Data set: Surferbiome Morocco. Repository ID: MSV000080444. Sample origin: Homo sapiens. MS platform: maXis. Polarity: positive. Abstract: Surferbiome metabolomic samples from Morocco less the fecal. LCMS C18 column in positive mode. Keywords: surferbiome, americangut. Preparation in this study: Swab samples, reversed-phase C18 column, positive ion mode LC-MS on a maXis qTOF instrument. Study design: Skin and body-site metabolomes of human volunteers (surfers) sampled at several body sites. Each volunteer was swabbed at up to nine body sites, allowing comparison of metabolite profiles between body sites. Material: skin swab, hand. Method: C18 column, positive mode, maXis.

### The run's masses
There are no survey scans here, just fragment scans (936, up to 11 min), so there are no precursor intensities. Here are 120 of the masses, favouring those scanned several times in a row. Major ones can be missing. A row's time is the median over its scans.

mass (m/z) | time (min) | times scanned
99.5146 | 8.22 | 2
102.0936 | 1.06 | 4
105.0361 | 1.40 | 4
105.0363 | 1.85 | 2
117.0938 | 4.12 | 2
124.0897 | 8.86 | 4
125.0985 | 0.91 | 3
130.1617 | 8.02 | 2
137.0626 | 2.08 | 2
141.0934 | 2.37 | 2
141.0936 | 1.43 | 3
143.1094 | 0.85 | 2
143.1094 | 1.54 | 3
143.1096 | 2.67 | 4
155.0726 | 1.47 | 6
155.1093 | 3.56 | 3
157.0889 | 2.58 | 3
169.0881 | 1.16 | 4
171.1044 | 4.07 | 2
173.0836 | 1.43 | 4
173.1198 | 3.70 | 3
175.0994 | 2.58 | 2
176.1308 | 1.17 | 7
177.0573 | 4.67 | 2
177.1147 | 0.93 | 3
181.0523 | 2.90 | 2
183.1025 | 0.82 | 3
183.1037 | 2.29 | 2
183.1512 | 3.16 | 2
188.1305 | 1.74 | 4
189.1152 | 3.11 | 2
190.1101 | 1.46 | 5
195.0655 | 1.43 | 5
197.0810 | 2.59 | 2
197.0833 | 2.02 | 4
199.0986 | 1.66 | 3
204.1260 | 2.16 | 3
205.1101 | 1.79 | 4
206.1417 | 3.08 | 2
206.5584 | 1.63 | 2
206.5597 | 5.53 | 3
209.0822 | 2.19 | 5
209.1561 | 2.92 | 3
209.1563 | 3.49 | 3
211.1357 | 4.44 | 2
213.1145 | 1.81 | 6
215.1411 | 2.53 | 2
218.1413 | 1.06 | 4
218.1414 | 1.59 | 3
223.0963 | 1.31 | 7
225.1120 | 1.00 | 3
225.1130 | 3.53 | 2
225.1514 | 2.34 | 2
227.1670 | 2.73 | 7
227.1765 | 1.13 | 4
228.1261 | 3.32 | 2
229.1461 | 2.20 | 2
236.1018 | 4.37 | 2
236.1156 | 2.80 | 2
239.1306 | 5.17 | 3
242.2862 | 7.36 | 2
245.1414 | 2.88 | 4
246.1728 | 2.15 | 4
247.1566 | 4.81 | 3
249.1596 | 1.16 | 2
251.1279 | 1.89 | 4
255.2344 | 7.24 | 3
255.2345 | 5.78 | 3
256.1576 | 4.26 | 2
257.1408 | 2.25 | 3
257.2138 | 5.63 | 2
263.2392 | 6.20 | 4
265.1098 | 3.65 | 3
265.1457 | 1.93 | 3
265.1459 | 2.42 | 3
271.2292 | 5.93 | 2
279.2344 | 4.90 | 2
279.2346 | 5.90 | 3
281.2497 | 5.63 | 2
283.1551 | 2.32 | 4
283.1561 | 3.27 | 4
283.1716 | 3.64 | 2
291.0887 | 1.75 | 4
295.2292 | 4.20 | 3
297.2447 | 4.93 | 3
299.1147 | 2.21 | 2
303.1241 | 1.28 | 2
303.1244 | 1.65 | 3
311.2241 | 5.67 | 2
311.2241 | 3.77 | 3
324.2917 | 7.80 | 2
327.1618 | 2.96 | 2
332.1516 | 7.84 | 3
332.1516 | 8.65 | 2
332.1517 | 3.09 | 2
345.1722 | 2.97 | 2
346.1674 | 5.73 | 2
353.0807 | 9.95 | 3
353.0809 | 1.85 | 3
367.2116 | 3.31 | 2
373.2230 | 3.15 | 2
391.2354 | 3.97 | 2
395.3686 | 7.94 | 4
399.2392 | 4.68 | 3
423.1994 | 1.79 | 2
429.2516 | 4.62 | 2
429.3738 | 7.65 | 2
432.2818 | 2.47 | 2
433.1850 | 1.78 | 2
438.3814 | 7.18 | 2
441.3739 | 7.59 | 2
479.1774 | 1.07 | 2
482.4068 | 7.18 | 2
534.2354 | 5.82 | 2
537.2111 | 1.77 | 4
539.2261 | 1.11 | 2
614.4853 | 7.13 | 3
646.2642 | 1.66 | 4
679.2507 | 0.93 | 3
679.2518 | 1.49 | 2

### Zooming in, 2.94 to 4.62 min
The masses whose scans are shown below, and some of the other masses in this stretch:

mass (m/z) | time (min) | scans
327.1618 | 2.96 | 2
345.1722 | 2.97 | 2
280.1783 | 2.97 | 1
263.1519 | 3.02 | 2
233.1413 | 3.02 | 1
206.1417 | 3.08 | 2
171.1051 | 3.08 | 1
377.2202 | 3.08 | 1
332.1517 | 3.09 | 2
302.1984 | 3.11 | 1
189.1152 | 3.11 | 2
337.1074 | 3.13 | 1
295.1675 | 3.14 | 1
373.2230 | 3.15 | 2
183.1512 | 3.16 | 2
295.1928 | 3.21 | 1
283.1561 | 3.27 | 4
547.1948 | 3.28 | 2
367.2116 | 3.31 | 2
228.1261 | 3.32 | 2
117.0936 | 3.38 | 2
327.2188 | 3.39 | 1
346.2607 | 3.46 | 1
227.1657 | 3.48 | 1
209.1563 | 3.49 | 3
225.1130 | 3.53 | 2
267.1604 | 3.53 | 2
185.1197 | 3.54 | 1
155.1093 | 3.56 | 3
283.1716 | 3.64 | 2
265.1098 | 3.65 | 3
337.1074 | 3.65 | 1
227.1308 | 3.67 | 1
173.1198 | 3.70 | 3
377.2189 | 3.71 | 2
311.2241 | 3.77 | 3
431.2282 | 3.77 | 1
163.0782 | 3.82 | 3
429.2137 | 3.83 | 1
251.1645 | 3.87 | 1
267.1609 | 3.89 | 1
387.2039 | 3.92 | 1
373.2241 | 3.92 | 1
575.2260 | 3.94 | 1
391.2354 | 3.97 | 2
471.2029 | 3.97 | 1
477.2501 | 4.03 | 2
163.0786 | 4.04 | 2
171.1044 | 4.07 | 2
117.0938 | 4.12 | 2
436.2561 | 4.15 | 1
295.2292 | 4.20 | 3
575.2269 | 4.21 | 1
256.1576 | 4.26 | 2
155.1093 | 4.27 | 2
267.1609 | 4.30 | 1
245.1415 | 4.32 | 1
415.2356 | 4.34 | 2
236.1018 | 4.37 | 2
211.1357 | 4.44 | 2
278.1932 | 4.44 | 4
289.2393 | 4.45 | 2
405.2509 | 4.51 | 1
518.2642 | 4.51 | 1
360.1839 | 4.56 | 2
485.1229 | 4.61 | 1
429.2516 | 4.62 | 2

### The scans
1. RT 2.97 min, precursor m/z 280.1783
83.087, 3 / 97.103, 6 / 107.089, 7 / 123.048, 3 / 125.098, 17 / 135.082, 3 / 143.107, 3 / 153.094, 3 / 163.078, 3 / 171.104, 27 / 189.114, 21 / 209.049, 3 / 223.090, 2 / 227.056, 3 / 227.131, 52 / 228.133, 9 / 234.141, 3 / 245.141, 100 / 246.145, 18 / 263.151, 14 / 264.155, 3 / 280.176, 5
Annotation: Assigned product ions: 245.141 C12H21O5+, 227.131 C12H19O4+, 171.104 C9H15O3+, 125.098 C8H13O+. C12H22O6, [M+NH4]+: MG 9:1;O2 or an isomer (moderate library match). Class: monoacylglycerol.

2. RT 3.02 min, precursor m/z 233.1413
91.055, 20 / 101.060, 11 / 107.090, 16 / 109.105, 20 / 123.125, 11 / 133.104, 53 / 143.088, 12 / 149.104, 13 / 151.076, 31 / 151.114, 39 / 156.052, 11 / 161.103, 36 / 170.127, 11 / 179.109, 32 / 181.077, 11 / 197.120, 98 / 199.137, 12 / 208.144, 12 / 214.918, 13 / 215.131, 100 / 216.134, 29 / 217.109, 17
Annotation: Likely formula C11H20O5 ([M+H]+, ion C11H21O5+).
Possible structures for C11H20O5 [M+H]+ (probability):
3-hydroxyundecanedioic acid, O=C(O)CCCCCCCC(O)CC(=O)O: 0.19
other: 0.81

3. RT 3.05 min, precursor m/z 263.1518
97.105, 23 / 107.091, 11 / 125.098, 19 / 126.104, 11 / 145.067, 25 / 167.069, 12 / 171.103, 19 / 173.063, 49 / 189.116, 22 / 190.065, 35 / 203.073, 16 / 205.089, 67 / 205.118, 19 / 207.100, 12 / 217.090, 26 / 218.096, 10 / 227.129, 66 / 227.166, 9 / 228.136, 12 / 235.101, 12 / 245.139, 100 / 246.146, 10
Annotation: Appears at about the same time as scan 1, and the two masses fit one molecule, C12H22O6, as [M+NH4]+ there and [M+H]+ here. Probably MG 9:1;O2, C12H22O6, as [M+H]+.

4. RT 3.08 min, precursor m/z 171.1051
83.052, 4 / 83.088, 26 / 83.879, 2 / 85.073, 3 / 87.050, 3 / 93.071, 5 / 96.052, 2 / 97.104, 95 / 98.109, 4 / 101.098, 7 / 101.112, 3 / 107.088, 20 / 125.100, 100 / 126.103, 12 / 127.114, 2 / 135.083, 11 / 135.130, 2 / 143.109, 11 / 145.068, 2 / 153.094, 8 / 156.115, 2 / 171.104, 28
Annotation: Mass differences fit 2 H2O to 135.083, CH2O2 to 125.100, CH2O2 + H2O to 107.088, C2H2O3 to 97.104. Small ions: 101.098 C6H13O+, 97.104 C7H13+.

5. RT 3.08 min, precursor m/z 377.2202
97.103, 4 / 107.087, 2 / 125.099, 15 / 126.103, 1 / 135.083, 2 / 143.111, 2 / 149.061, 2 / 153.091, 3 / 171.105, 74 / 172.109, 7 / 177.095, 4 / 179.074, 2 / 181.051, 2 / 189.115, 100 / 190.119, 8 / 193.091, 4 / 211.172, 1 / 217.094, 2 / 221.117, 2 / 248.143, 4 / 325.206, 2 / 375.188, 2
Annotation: The ion is C18H33O8+. Likely class: Fatty Acyls.

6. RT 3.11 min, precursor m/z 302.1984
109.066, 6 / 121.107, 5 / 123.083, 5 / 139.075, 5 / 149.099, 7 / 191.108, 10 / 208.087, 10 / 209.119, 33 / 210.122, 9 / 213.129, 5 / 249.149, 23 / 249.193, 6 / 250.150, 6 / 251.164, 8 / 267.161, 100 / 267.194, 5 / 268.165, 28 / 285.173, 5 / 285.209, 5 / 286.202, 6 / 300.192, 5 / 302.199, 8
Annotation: Fragments: 267.161 C15H23O4+, 209.119 C12H17O3+. Likely formula C15H24O5 ([M+NH4]+, ion C15H28NO5+).

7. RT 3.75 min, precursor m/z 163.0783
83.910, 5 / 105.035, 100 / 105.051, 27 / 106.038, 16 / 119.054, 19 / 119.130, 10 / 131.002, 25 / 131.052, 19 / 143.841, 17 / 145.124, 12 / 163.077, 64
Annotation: Ion formula probably C10H11O2+. This scan alone may not settle the call.

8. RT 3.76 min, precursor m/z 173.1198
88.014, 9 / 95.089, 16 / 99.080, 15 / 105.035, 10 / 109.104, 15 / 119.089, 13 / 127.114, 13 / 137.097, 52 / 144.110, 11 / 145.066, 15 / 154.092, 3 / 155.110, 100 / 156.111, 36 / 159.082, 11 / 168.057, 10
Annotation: Likely formula C9H16O3 ([M+H]+, ion C9H17O3+). This scan alone may not settle the call.
Possible structures for C9H16O3 [M+H]+ (probability):
Hexacyclonate, O=C(O)CC1(CO)CCCCC1: 0.18
6-(2-hydroxybutyl)oxan-2-one, CCC(O)CC1CCCC(=O)O1: 0.07
FA 9:1+1O, O=CCCCCCCCC(=O)O: 0.06
8-oxo-nonanoic acid, CC(=O)CCCCCCC(=O)O: 0.05
other: 0.64

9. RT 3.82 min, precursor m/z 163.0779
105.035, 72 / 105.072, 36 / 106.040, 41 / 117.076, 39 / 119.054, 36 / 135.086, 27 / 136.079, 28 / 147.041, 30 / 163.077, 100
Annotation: Peaks explained: 105.072 C8H9+, 105.035 C7H5O+. Ion formula probably C10H11O2+.

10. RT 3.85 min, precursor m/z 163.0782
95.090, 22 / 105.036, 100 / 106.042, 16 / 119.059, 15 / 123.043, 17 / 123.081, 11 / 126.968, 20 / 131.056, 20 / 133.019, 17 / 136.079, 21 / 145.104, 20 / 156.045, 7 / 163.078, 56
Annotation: Ion formula probably C10H11O2+. This scan alone may not settle the call. Much of the strong signal is not assigned to this ion.

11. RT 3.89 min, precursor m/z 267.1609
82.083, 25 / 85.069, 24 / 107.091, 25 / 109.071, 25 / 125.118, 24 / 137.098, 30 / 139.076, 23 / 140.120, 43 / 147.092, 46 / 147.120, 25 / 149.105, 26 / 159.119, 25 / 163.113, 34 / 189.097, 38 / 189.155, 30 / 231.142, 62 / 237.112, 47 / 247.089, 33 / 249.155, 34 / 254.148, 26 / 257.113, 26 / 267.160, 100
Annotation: The ion is C15H23O4+.

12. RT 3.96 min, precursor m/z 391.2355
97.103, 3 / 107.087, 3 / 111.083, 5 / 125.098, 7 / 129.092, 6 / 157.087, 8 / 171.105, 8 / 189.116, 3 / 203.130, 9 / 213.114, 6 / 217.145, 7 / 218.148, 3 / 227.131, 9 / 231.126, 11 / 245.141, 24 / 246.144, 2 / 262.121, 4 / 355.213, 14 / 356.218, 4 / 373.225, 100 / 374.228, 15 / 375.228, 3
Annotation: Ion formula probably C19H35O8+.

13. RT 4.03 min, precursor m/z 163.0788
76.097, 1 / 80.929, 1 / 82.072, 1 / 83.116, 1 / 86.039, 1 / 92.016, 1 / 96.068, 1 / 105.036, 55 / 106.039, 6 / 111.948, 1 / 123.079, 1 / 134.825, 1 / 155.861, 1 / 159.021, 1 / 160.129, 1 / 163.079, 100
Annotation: Formula candidates: C7H15O2S+ 0.21.

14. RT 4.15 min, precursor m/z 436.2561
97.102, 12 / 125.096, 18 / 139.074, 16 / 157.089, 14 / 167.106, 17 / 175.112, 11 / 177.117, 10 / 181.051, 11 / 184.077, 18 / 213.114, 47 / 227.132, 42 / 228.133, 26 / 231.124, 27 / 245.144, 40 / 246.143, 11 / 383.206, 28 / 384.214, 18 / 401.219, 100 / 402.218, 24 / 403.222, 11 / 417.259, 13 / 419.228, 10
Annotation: The ion is C20H38NO9+.

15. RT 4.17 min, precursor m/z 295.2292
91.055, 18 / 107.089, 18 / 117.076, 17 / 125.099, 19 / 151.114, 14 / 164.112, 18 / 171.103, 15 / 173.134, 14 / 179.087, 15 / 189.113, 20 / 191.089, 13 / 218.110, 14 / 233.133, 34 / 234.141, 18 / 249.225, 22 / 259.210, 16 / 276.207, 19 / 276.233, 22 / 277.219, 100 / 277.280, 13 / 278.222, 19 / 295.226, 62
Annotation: Assigned product ions: 277.219 C18H29O2+, 259.210 C18H27O+, 249.225 C17H29O+, 171.103 C9H15O3+, 125.099 C8H13O+, 91.055 C7H7+. The ion is C18H31O3+.

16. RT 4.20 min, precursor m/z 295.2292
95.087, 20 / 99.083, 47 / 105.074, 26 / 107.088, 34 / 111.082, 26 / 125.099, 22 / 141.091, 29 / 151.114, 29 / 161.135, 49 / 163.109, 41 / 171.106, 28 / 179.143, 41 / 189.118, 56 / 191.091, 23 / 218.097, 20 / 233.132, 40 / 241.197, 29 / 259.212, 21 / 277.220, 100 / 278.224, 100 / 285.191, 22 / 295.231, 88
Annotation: Fragment formulas: 277.220 C18H29O2+, 179.143 C12H19O+, 161.135 C12H17+, 141.091 C8H13O2+, 107.088 C8H11+, 99.083 C6H11O+. The ion is C18H31O3+.

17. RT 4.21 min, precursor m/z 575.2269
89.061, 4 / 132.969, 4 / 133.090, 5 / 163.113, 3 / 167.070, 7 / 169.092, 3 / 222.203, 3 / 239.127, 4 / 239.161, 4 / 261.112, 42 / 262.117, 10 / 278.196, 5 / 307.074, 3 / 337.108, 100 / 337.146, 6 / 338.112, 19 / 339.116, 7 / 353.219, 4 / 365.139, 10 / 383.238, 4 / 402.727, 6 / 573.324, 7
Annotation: Ion formula probably C31H36NaO9+.

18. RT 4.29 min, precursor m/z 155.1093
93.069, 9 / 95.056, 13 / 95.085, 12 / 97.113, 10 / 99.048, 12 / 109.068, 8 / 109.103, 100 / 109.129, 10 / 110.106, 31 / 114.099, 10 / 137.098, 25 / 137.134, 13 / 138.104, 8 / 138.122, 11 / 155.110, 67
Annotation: Mass differences fit H2O to 137.098, CH2O2 to 109.103. Small ions: 109.103 C8H13+.

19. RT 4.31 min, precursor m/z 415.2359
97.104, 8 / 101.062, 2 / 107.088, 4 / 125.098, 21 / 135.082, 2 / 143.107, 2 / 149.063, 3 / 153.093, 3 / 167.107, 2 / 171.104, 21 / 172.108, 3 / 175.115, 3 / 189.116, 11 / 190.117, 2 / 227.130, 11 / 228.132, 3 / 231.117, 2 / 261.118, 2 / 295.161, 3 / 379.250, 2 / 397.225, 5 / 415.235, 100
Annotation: Ion formula probably C21H35O8+.

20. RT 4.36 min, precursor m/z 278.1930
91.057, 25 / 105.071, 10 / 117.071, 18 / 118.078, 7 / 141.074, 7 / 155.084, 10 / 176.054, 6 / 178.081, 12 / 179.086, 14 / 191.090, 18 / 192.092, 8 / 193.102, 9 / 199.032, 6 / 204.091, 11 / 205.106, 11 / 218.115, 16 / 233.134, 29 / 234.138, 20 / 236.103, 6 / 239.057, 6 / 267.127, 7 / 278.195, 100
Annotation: Fragments: 233.134 C18H17+, 179.086 C14H11+, 117.071 C9H9+, 91.057 C7H7+. The ion is C20H24N+.

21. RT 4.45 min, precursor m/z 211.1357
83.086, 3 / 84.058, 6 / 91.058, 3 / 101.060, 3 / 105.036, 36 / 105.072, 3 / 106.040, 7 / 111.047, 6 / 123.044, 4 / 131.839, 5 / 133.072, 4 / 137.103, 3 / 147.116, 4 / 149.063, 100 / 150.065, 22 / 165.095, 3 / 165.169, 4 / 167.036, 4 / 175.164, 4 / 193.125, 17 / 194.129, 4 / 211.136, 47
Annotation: The ion is C12H19O3+. This scan alone may not settle the call. Much of the strong signal is not assigned to this ion.

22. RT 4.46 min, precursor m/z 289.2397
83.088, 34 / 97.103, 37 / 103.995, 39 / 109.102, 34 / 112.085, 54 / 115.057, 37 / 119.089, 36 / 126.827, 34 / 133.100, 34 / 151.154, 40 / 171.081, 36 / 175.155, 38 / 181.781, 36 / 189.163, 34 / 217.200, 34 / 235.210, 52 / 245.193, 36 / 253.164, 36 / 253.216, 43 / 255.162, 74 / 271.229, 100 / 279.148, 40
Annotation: Ion formula probably C16H33O4+. Much of the strong signal is not assigned to this ion.

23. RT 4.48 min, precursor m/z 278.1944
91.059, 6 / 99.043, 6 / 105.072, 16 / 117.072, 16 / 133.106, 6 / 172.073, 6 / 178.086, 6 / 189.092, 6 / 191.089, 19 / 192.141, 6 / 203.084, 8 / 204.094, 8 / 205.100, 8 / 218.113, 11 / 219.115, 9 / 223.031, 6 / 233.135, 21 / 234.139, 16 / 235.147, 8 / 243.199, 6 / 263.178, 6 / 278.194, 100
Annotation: Ion formula probably C20H24N+.

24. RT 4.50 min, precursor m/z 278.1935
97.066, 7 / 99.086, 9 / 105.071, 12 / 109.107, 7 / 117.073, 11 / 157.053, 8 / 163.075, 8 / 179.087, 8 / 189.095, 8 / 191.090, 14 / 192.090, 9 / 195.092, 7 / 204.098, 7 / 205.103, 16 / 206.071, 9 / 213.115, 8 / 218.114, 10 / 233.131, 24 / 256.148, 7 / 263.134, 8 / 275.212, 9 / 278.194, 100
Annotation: Ion formula probably C20H24N+. This scan alone may not settle the call.

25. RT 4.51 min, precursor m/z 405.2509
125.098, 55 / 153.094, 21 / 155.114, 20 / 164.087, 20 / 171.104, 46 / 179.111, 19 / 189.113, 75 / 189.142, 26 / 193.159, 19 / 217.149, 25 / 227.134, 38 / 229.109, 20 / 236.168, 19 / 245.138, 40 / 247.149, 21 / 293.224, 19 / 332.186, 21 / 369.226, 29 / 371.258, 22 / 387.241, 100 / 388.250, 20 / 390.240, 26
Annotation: Mass differences fit H2O to 387.241. Small ions: 125.098 C8H13O+.

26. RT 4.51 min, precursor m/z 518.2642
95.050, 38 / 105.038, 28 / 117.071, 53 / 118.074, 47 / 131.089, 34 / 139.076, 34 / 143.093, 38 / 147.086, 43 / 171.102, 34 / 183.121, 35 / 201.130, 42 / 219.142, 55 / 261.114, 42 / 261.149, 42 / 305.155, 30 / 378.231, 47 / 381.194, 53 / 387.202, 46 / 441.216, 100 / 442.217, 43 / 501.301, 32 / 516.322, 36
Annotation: Small ions: 117.071 C9H9+.

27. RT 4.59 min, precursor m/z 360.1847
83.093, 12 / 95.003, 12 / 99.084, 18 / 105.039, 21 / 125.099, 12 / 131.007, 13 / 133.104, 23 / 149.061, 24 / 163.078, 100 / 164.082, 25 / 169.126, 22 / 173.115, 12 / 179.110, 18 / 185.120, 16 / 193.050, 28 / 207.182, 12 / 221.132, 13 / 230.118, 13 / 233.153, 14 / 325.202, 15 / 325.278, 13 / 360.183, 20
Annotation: Assigned product ions: 193.050 C10H9O4+, 185.120 C10H17O3+, 179.110 C11H15O2+, 163.078 C10H11O2+, 149.061 C9H9O2+, 133.104 C10H13+. Ion formula probably C20H26NO5+.

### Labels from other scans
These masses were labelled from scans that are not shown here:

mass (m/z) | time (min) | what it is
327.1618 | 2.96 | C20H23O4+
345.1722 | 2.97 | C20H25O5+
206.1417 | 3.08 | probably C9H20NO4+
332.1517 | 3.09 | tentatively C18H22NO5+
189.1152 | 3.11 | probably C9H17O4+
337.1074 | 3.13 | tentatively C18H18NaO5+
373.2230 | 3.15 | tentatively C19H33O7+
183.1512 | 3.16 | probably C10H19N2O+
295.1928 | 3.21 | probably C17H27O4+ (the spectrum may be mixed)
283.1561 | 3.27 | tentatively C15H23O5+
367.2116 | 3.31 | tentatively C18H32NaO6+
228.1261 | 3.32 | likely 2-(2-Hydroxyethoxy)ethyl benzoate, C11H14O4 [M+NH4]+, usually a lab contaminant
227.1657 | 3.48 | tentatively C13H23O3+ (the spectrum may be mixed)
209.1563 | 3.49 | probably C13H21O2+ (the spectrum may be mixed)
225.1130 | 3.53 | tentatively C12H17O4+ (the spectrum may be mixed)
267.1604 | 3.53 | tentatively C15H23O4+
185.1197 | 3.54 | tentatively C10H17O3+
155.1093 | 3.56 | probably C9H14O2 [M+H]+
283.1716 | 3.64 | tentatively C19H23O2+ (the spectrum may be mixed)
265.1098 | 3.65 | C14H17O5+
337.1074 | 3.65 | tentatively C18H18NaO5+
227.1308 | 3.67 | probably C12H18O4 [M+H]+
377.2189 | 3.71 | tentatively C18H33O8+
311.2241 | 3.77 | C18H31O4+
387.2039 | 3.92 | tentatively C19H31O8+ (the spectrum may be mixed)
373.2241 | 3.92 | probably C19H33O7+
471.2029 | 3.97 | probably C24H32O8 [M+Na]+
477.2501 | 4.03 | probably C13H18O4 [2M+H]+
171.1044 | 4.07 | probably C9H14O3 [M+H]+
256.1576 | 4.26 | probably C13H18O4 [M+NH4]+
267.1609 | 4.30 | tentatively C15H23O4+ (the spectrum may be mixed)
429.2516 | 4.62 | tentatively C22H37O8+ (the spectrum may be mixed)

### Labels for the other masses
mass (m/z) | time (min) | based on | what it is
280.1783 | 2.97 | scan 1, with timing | probably [M+NH4]+ of the molecule that gives 263.1519 (likely MG 9:1;O2)
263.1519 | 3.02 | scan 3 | likely MG 9:1;O2, C12H22O6 [M+H]+
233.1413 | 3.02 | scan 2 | probably C11H20O5 [M+H]+
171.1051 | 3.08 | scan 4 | no label
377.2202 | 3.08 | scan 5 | C18H33O8+
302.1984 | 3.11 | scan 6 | probably C15H24O5 [M+NH4]+
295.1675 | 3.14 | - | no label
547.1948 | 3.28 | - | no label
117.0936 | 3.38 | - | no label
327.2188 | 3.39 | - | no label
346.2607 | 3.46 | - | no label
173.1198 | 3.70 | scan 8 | probably C9H16O3 [M+H]+
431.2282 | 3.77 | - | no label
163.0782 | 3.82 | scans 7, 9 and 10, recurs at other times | tentatively C10H11O2+ (perhaps background, or a peak's tail)
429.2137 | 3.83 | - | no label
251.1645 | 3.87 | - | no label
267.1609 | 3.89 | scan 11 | probably C15H23O4+
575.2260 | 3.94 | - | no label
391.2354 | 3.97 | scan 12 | tentatively C19H35O8+
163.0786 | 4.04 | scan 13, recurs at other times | no label (perhaps background, or a peak's tail)
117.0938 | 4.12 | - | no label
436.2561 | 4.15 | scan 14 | C20H38NO9+
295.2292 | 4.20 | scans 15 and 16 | probably C18H31O3+
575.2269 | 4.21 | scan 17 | tentatively C31H36NaO9+
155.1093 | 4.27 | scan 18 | no label
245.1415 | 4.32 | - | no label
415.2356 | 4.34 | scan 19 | tentatively C21H35O8+
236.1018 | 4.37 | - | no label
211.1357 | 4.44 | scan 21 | probably C12H19O3+ (the spectrum may be mixed)
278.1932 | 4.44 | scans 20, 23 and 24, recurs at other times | probably C20H24N+ (perhaps background, or a peak's tail)
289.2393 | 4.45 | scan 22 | tentatively C16H33O4+ (the spectrum may be mixed)
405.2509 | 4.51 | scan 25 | no label
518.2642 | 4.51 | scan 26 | no label
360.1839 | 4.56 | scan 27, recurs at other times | tentatively C20H26NO5+ (perhaps background, or a peak's tail)
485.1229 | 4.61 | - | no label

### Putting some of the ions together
- At 3.02 min, 2 masses probably come from one molecule, likely MG 9:1;O2 (C12H22O6): 263.1519 [M+H]+ and 280.1783 [M+NH4]+.